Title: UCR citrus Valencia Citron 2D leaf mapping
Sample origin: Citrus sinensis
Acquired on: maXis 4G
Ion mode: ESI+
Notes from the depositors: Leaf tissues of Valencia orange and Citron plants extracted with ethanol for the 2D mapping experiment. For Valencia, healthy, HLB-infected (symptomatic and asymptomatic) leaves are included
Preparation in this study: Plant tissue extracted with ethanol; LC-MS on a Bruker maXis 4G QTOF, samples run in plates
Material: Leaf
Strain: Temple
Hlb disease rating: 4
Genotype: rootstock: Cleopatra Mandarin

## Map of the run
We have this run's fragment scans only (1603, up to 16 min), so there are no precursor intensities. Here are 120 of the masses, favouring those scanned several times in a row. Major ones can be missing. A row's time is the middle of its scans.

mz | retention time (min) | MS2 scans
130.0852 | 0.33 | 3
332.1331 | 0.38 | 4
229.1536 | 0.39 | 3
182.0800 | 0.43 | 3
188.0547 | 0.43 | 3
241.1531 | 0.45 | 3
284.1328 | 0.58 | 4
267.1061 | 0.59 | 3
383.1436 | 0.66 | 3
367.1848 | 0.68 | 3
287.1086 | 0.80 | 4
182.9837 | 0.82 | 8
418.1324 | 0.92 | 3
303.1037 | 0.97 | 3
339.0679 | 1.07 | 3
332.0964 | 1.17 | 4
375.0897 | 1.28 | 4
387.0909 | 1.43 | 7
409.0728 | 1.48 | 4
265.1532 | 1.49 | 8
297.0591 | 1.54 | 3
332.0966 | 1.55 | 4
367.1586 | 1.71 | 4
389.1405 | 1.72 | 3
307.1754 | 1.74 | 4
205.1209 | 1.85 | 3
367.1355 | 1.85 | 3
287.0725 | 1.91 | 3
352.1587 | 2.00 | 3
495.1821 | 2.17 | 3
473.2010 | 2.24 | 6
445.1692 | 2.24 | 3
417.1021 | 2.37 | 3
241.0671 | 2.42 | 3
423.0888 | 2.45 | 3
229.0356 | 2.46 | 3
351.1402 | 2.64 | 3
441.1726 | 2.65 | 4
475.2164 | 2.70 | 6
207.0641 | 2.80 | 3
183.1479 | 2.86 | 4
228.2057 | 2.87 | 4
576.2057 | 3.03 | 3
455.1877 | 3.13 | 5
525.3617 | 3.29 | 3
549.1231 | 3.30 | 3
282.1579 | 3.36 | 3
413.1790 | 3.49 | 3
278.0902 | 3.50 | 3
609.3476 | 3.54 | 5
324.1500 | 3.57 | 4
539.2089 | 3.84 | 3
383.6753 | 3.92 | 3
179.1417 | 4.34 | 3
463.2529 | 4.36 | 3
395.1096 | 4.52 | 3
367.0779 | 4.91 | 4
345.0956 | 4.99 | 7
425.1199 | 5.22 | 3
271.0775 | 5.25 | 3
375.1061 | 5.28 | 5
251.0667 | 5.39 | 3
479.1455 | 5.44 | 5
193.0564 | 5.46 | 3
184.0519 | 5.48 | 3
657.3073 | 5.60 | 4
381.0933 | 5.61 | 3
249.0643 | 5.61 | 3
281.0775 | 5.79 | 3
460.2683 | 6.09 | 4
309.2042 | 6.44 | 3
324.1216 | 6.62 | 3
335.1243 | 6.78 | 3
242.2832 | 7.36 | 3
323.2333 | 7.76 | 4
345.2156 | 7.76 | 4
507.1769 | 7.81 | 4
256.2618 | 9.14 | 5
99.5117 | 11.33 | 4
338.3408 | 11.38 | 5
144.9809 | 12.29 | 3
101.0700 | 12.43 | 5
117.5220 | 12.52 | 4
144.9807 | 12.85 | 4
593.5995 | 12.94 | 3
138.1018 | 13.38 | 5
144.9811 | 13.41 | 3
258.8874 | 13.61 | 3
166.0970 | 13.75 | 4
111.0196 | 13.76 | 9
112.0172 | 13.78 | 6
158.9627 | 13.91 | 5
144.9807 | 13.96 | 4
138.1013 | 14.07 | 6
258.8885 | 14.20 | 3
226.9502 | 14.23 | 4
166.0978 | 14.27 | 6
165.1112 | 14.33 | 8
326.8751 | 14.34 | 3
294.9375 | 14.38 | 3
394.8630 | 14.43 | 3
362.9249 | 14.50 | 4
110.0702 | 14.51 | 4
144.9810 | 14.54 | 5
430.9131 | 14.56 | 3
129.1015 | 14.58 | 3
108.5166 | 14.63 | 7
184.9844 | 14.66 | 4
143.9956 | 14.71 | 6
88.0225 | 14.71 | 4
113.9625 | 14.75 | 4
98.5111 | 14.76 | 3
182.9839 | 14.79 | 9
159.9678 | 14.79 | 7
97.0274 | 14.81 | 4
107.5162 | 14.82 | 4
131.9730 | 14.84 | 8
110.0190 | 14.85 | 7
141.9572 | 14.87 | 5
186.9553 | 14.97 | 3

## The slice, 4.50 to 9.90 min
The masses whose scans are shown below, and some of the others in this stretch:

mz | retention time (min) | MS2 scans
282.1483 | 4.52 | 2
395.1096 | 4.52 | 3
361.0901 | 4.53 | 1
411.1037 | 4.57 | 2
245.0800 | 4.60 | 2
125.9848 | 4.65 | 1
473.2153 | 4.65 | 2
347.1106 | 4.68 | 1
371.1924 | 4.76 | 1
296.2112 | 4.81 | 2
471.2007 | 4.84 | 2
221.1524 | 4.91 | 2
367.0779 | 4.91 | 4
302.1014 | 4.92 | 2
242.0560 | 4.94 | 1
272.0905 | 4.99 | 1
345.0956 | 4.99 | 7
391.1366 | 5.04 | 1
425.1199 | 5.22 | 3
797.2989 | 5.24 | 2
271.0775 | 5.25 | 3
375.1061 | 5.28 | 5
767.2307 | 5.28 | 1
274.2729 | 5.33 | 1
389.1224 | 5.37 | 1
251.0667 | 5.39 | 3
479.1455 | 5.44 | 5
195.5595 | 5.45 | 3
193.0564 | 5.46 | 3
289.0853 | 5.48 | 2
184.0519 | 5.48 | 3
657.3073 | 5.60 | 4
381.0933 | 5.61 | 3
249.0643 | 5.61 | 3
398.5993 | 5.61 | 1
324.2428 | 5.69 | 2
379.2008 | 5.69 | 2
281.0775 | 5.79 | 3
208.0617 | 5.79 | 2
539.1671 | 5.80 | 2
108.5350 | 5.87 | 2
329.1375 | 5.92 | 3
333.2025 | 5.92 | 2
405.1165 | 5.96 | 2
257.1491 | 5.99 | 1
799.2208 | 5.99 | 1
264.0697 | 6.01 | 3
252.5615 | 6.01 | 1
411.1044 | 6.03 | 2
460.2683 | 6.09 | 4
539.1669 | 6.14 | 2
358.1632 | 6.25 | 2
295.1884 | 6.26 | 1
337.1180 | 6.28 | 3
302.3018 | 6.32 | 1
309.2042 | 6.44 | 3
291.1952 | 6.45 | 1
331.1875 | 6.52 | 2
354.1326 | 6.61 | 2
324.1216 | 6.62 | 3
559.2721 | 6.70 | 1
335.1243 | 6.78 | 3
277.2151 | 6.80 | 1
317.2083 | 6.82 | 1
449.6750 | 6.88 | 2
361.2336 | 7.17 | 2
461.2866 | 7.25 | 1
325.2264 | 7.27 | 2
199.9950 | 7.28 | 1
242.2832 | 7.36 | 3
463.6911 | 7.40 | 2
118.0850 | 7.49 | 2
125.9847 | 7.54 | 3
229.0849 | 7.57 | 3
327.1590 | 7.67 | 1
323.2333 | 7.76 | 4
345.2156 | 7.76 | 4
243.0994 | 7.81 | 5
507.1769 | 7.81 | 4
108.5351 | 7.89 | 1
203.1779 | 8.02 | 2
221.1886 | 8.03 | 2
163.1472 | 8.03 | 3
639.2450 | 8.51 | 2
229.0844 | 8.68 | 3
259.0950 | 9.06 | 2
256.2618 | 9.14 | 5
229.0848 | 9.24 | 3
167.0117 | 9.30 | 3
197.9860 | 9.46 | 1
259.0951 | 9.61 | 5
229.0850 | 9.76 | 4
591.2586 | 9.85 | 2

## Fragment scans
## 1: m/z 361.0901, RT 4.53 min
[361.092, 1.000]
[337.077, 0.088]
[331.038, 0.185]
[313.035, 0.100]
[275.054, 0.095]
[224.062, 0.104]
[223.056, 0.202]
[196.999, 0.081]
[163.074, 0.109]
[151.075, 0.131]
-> Tentative composition C18H17O8+. A better scan would help confirm this.

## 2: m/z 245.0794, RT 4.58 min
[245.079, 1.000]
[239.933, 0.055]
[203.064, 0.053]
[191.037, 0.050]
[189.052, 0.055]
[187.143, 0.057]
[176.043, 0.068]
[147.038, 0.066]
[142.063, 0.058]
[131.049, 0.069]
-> The ion is C14H13O4+. A better scan would help confirm this.

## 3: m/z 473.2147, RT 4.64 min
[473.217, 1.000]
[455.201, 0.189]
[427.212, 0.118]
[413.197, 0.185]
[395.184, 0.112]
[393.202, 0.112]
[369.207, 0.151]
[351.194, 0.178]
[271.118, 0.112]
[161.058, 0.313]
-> Neutral losses: H2O to 455.201, CH2O2 to 427.212. Tentative composition C26H33O8+. A better scan would help confirm this. Confidence 0.82.
Possible structures for C26H32O8 [M+H]+ (probability): Obacunoic acid, CC(C)(O)C1CC(=O)C2(C)C(CCC3(C)C(c4ccoc4)OC(=O)C4OC432)C1(C)C=CC(=O)O 8%; CC1(C)OC2CC(=O)OCC23C1CC(O)C1(C)C3CCC2(C)C(c3ccoc3)OC(=O)C3OC321 5%; something else 87%

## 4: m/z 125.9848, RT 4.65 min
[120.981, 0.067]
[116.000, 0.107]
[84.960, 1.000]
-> Reads as inorganic or metal-containing ion. A better scan would help confirm this. Confidence 0.74.

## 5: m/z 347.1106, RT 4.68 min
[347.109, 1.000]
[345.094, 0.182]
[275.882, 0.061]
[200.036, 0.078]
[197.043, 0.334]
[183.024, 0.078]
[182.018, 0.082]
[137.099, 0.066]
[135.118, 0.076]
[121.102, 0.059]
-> Tentative composition C18H19O7+. A better scan would help confirm this.

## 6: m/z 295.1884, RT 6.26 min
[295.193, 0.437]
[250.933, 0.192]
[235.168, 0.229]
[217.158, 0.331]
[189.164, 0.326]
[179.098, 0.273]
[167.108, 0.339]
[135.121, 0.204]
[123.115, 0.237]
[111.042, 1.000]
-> Neutral losses: C2H4O2 to 235.168. The ion is C17H27O4+. A better scan would help confirm this. Some main peaks are unassigned, so the spectrum may be mixed.

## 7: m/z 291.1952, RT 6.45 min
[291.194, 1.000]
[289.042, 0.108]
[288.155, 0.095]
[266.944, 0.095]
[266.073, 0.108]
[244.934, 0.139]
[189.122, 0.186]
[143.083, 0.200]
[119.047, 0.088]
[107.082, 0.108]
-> The ion is C18H27O3+. A better scan would help confirm this.

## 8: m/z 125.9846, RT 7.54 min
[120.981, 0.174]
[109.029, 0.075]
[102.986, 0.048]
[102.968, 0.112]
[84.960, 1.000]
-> Reads as calcium adduct ion (CaC3H4NO2+). Confidence 0.89.

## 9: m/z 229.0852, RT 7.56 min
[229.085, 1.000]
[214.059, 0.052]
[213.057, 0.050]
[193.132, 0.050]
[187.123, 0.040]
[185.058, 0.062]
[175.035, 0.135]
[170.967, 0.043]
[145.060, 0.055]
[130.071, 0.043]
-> The ion is C14H13O3+. A better scan would help confirm this.

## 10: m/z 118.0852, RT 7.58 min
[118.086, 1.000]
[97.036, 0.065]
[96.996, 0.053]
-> The ion is C5H12NO2+. A better scan would help confirm this.

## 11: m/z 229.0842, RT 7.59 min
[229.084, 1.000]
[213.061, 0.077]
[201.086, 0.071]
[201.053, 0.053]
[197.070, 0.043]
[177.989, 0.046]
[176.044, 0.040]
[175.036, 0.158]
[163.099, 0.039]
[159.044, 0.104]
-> Neutral losses: C2H4 to 201.053. The ion is C14H13O3+. A better scan would help confirm this.

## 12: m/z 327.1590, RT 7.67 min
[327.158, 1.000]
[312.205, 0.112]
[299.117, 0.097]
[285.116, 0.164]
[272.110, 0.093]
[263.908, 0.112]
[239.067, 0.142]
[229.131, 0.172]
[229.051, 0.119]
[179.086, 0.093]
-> The ion is C20H23O4+. A better scan would help confirm this.

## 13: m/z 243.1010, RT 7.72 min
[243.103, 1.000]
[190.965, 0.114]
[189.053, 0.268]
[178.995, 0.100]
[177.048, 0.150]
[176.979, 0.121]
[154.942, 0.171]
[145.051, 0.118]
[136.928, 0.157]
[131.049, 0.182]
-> The ion is C15H15O3+. A better scan would help confirm this.

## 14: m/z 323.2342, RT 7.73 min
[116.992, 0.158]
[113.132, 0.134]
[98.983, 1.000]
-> [M+H]+ of C16H35O4P; best candidate, uncertain: Bis(2-ethylhexyl) phosphate, CCCCC(CC)COP(=O)(O)OCC(CC)CCCC. Confidence 0.62. Likely class: Organic phosphoric acids and derivatives.
Possible structures for C16H35O4P [M+H]+ (probability): Bis(2-ethylhexyl) phosphate, CCCCC(CC)COP(=O)(O)OCC(CC)CCCC 62%; something else 38%

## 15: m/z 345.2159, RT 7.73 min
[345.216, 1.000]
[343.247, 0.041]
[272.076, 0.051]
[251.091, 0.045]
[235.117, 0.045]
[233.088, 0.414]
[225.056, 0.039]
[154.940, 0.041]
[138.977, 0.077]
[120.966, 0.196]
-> Appears at about the same time as scan 14, and the two masses fit one molecule, C16H35O4P, as [M+H]+ there and [M+Na]+ here. So this ion is probably C16H35NaO4P+.

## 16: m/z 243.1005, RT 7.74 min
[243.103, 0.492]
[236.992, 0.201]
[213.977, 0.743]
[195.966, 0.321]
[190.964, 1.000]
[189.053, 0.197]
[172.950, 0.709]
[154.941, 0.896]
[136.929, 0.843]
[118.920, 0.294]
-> The ion is C15H15O3+. A better scan would help confirm this. Some main peaks are unassigned, so the spectrum may be mixed.

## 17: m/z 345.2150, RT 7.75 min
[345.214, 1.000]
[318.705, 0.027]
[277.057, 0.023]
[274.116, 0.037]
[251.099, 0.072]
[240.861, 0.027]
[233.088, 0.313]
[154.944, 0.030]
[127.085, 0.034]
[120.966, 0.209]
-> Appears at about the same time as scan 14, and the two masses fit one molecule, C16H35O4P, as [M+H]+ there and [M+Na]+ here. So this ion is probably C16H35NaO4P+.

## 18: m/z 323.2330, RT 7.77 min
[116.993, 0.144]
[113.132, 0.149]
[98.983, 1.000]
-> [M+H]+ of C16H35O4P; best candidate, uncertain: Bis(2-ethylhexyl) phosphate, CCCCC(CC)COP(=O)(O)OCC(CC)CCCC. Confidence 0.62. Likely class: Organic phosphoric acids and derivatives.
Possible structures for C16H35O4P [M+H]+ (probability): Bis(2-ethylhexyl) phosphate, CCCCC(CC)COP(=O)(O)OCC(CC)CCCC 62%; something else 38%

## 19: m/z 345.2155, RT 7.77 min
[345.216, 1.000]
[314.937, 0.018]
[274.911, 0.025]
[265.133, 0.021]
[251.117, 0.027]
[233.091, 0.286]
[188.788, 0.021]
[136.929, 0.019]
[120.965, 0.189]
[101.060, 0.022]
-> Elutes with scan 14, and together they fit one molecule, C16H35O4P, as [M+H]+ there and [M+Na]+ here. Tentatively Bis(2-ethylhexyl) phosphate, CCCCC(CC)COP(=O)(O)OCC(CC)CCCC or a related isomer (C16H35O4P, [M+Na]+). Confidence 0.60. Likely class: Organic phosphoric acids and derivatives.
Possible structures for C16H35O4P [M+Na]+ (probability): Bis(2-ethylhexyl) phosphate, CCCCC(CC)COP(=O)(O)OCC(CC)CCCC 47%; dioctan-2-yl hydrogen phosphate, CCCCCCC(C)OP(=O)(O)OC(C)CCCCCC 3%; something else 50%

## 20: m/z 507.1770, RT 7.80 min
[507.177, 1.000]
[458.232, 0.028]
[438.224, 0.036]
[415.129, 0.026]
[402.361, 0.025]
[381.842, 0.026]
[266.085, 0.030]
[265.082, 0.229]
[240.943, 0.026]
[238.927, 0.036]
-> Tentative composition C30H28NaO6+. A better scan would help confirm this.

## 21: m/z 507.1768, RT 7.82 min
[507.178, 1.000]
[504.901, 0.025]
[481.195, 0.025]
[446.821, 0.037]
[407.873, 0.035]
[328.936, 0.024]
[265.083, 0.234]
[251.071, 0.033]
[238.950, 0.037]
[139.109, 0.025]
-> Tentative composition C30H28NaO6+. A better scan would help confirm this. Confidence 0.83.

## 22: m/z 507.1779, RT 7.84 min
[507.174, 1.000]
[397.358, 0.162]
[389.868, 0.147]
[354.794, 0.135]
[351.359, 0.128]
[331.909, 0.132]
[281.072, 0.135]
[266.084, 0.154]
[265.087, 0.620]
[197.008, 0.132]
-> Tentative composition C30H28NaO6+. A better scan would help confirm this. Some main peaks are unassigned, so the spectrum may be mixed.

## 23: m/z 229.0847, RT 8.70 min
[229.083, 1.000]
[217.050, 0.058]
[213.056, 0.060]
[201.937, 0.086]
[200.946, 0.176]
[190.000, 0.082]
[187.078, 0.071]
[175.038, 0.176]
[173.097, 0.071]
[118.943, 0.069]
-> The ion is C14H13O3+. A better scan would help confirm this.

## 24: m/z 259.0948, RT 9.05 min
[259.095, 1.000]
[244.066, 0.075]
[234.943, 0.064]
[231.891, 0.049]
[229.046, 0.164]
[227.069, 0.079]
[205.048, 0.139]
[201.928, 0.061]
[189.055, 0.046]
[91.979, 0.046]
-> Neutral losses: CH4O to 227.069. The ion is C15H15O4+. A better scan would help confirm this.

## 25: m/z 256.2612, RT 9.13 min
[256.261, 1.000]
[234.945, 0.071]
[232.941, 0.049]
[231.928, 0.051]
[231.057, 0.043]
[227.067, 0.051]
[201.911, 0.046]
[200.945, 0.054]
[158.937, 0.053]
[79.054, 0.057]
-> Tentative composition C16H34NO+. A better scan would help confirm this.

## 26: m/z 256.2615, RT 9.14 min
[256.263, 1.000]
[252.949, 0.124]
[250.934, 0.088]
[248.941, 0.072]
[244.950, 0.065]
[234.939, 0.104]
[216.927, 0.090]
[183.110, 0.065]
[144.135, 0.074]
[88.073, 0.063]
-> Tentative composition C16H34NO+. A better scan would help confirm this.

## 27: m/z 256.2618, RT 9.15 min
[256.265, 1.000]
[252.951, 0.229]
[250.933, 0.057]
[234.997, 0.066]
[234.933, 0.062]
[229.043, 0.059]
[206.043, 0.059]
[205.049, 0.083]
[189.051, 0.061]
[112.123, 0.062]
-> Tentative composition C16H34NO+. A better scan would help confirm this.

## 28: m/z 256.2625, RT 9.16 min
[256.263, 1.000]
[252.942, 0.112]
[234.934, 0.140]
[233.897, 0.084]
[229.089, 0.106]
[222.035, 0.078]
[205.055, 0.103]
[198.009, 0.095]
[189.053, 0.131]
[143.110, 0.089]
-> The ion is C16H34NO+. A better scan would help confirm this.

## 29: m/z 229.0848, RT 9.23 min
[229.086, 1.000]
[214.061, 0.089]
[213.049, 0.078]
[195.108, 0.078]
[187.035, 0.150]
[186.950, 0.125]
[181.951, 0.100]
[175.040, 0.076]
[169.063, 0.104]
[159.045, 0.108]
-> Neutral losses: C2H4O2 to 169.063. The ion is C14H13O3+. A better scan would help confirm this.

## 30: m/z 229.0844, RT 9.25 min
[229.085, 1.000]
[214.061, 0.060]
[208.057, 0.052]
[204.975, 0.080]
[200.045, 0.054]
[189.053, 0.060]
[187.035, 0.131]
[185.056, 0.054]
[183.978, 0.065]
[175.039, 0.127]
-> The ion is C14H13O3+. A better scan would help confirm this.

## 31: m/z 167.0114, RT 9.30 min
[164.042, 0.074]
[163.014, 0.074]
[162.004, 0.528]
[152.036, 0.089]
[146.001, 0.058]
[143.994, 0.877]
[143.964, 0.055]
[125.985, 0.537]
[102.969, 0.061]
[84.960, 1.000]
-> Reads as inorganic or metal-containing ion. Confidence 0.80.

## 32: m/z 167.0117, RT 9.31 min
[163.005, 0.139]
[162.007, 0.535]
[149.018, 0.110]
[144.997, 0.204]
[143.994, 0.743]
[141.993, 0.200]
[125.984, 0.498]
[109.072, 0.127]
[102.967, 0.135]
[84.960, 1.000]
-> Reads as calcium adduct ion (CaC5H7N2O2+). A better scan would help confirm this. Confidence 0.80.

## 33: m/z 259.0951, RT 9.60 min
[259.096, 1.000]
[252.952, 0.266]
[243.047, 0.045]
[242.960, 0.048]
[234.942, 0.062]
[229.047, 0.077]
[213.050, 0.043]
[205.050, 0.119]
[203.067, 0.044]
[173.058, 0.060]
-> The ion is C15H15O4+. A better scan would help confirm this.

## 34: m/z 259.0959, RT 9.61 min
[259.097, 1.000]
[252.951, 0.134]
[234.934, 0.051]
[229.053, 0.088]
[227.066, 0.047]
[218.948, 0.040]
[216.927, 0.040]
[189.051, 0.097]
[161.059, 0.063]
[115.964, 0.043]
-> The ion is C15H15O4+. A better scan would help confirm this.

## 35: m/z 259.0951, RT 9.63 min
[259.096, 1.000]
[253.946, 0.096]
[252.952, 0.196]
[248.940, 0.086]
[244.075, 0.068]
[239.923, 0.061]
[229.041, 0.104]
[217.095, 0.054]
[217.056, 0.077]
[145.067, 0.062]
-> The ion is C15H15O4+. A better scan would help confirm this.

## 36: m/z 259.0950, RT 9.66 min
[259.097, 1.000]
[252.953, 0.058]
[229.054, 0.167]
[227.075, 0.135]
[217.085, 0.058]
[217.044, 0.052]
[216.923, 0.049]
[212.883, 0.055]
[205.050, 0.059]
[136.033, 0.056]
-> Neutral losses: C2H2O to 217.085. The ion is C15H15O4+. A better scan would help confirm this.

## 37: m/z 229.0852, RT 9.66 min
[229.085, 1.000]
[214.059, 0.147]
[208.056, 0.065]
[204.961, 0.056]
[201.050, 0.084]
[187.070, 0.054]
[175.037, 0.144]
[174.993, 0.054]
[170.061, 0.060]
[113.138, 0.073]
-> The ion is C14H13O3+. A better scan would help confirm this.

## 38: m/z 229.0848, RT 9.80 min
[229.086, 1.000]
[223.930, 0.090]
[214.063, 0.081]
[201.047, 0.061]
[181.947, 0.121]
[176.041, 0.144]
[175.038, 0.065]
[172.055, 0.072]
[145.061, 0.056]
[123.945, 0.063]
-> The ion is C14H13O3+. A better scan would help confirm this.

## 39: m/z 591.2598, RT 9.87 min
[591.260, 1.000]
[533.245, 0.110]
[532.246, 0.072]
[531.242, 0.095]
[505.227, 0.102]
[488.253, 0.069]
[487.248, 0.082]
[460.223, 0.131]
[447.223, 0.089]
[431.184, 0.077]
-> Neutral losses: C2H4O2 to 531.242. Tentative formulas, best first: C22H43N2O16+ 0.12.

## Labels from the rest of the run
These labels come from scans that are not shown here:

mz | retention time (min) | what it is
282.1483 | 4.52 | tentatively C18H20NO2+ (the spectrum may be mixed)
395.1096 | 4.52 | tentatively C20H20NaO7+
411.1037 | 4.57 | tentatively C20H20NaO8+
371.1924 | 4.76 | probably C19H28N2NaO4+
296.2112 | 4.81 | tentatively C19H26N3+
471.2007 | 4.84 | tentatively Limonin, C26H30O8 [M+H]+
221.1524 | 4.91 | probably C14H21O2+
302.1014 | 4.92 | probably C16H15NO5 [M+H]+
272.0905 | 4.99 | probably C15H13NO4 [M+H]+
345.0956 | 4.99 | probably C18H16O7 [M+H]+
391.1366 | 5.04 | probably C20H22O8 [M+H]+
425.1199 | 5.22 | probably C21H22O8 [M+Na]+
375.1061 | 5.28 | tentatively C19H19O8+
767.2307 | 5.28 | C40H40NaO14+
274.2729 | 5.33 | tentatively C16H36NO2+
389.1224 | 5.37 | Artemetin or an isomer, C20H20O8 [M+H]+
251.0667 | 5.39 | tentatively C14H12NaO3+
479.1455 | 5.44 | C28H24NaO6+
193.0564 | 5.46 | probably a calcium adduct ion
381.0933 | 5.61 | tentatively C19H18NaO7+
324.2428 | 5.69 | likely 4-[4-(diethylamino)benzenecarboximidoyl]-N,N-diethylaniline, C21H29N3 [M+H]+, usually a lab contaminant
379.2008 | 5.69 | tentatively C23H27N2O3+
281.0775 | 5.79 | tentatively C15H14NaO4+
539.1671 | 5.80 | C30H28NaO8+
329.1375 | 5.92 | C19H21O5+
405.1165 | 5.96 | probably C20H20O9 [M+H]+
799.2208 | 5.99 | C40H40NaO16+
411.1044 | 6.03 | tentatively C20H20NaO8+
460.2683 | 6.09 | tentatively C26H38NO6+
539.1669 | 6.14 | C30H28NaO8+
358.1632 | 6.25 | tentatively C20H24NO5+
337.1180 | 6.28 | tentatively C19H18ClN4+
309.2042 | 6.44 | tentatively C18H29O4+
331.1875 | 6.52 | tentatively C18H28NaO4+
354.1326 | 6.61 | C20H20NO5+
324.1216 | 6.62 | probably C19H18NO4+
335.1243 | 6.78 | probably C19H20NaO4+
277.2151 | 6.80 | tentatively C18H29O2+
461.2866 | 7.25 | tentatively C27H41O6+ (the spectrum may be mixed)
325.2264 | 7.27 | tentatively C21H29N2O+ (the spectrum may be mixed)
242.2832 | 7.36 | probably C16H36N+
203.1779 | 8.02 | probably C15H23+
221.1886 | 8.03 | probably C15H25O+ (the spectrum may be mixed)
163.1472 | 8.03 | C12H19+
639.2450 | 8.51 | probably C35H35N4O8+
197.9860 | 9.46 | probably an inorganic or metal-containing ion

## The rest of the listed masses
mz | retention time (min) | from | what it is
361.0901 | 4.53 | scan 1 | tentatively C18H17O8+
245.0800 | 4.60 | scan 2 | probably C14H13O4+
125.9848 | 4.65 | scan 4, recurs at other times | probably an inorganic or metal-containing ion (perhaps background, or a peak's tail)
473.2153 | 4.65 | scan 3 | tentatively C26H33O8+
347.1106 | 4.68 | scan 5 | tentatively C18H19O7+
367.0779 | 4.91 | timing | probably [M+Na]+ of the molecule that gives 345.0956 (C18H16O7)
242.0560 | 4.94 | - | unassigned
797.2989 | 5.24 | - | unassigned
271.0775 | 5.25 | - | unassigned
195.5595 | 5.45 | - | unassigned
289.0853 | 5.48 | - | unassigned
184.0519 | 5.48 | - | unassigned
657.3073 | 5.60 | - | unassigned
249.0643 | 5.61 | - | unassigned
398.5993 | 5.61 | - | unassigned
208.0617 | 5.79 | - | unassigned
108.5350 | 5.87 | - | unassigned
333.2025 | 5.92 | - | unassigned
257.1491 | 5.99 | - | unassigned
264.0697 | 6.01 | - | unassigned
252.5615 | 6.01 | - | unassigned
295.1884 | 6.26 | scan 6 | probably C17H27O4+ (the spectrum may be mixed)
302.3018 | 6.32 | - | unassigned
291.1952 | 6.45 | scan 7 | probably C18H27O3+
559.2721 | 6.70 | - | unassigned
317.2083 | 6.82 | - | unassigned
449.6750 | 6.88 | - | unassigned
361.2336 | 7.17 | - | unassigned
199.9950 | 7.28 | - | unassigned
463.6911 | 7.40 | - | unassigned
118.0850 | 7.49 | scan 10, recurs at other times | probably C5H12NO2+ (perhaps background, or a peak's tail)
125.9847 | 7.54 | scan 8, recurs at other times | probably a calcium adduct ion (perhaps background, or a peak's tail)
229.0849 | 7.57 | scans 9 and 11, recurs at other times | probably C14H13O3+ (perhaps background, or a peak's tail)
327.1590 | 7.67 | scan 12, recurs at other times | probably C20H23O4+ (perhaps background, or a peak's tail)
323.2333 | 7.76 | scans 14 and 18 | tentatively Bis(2-ethylhexyl) phosphate, C16H35O4P [M+H]+, usually a lab contaminant
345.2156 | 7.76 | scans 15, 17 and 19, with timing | probably [M+Na]+ of the molecule that gives 323.2333 (tentatively Bis(2-ethylhexyl) phosphate), usually a lab contaminant
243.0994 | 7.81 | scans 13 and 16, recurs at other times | probably C15H15O3+ (perhaps background, or a peak's tail)
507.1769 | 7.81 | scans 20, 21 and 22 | tentatively C30H28NaO6+
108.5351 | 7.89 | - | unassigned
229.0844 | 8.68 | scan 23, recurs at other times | probably C14H13O3+ (perhaps background, or a peak's tail)
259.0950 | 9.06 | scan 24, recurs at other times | probably C15H15O4+ (perhaps background, or a peak's tail)
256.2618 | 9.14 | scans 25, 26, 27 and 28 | tentatively C16H34NO+
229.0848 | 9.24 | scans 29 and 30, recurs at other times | probably C14H13O3+ (perhaps background, or a peak's tail)
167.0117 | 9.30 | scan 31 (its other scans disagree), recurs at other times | probably an inorganic or metal-containing ion (perhaps background, or a peak's tail)
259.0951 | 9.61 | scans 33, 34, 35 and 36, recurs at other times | probably C15H15O4+ (perhaps background, or a peak's tail)
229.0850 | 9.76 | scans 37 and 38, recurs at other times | probably C14H13O3+ (perhaps background, or a peak's tail)
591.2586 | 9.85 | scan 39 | unassigned

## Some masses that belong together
- At 4.99 min, 2 masses probably come from one molecule, C18H16O7: 345.0956 [M+H]+ and 367.0779 [M+Na]+.
- At 7.76 min, 2 masses probably come from one molecule, tentatively Bis(2-ethylhexyl) phosphate (C16H35O4P), usually a lab contaminant: 323.2333 [M+H]+ and 345.2156 [M+Na]+.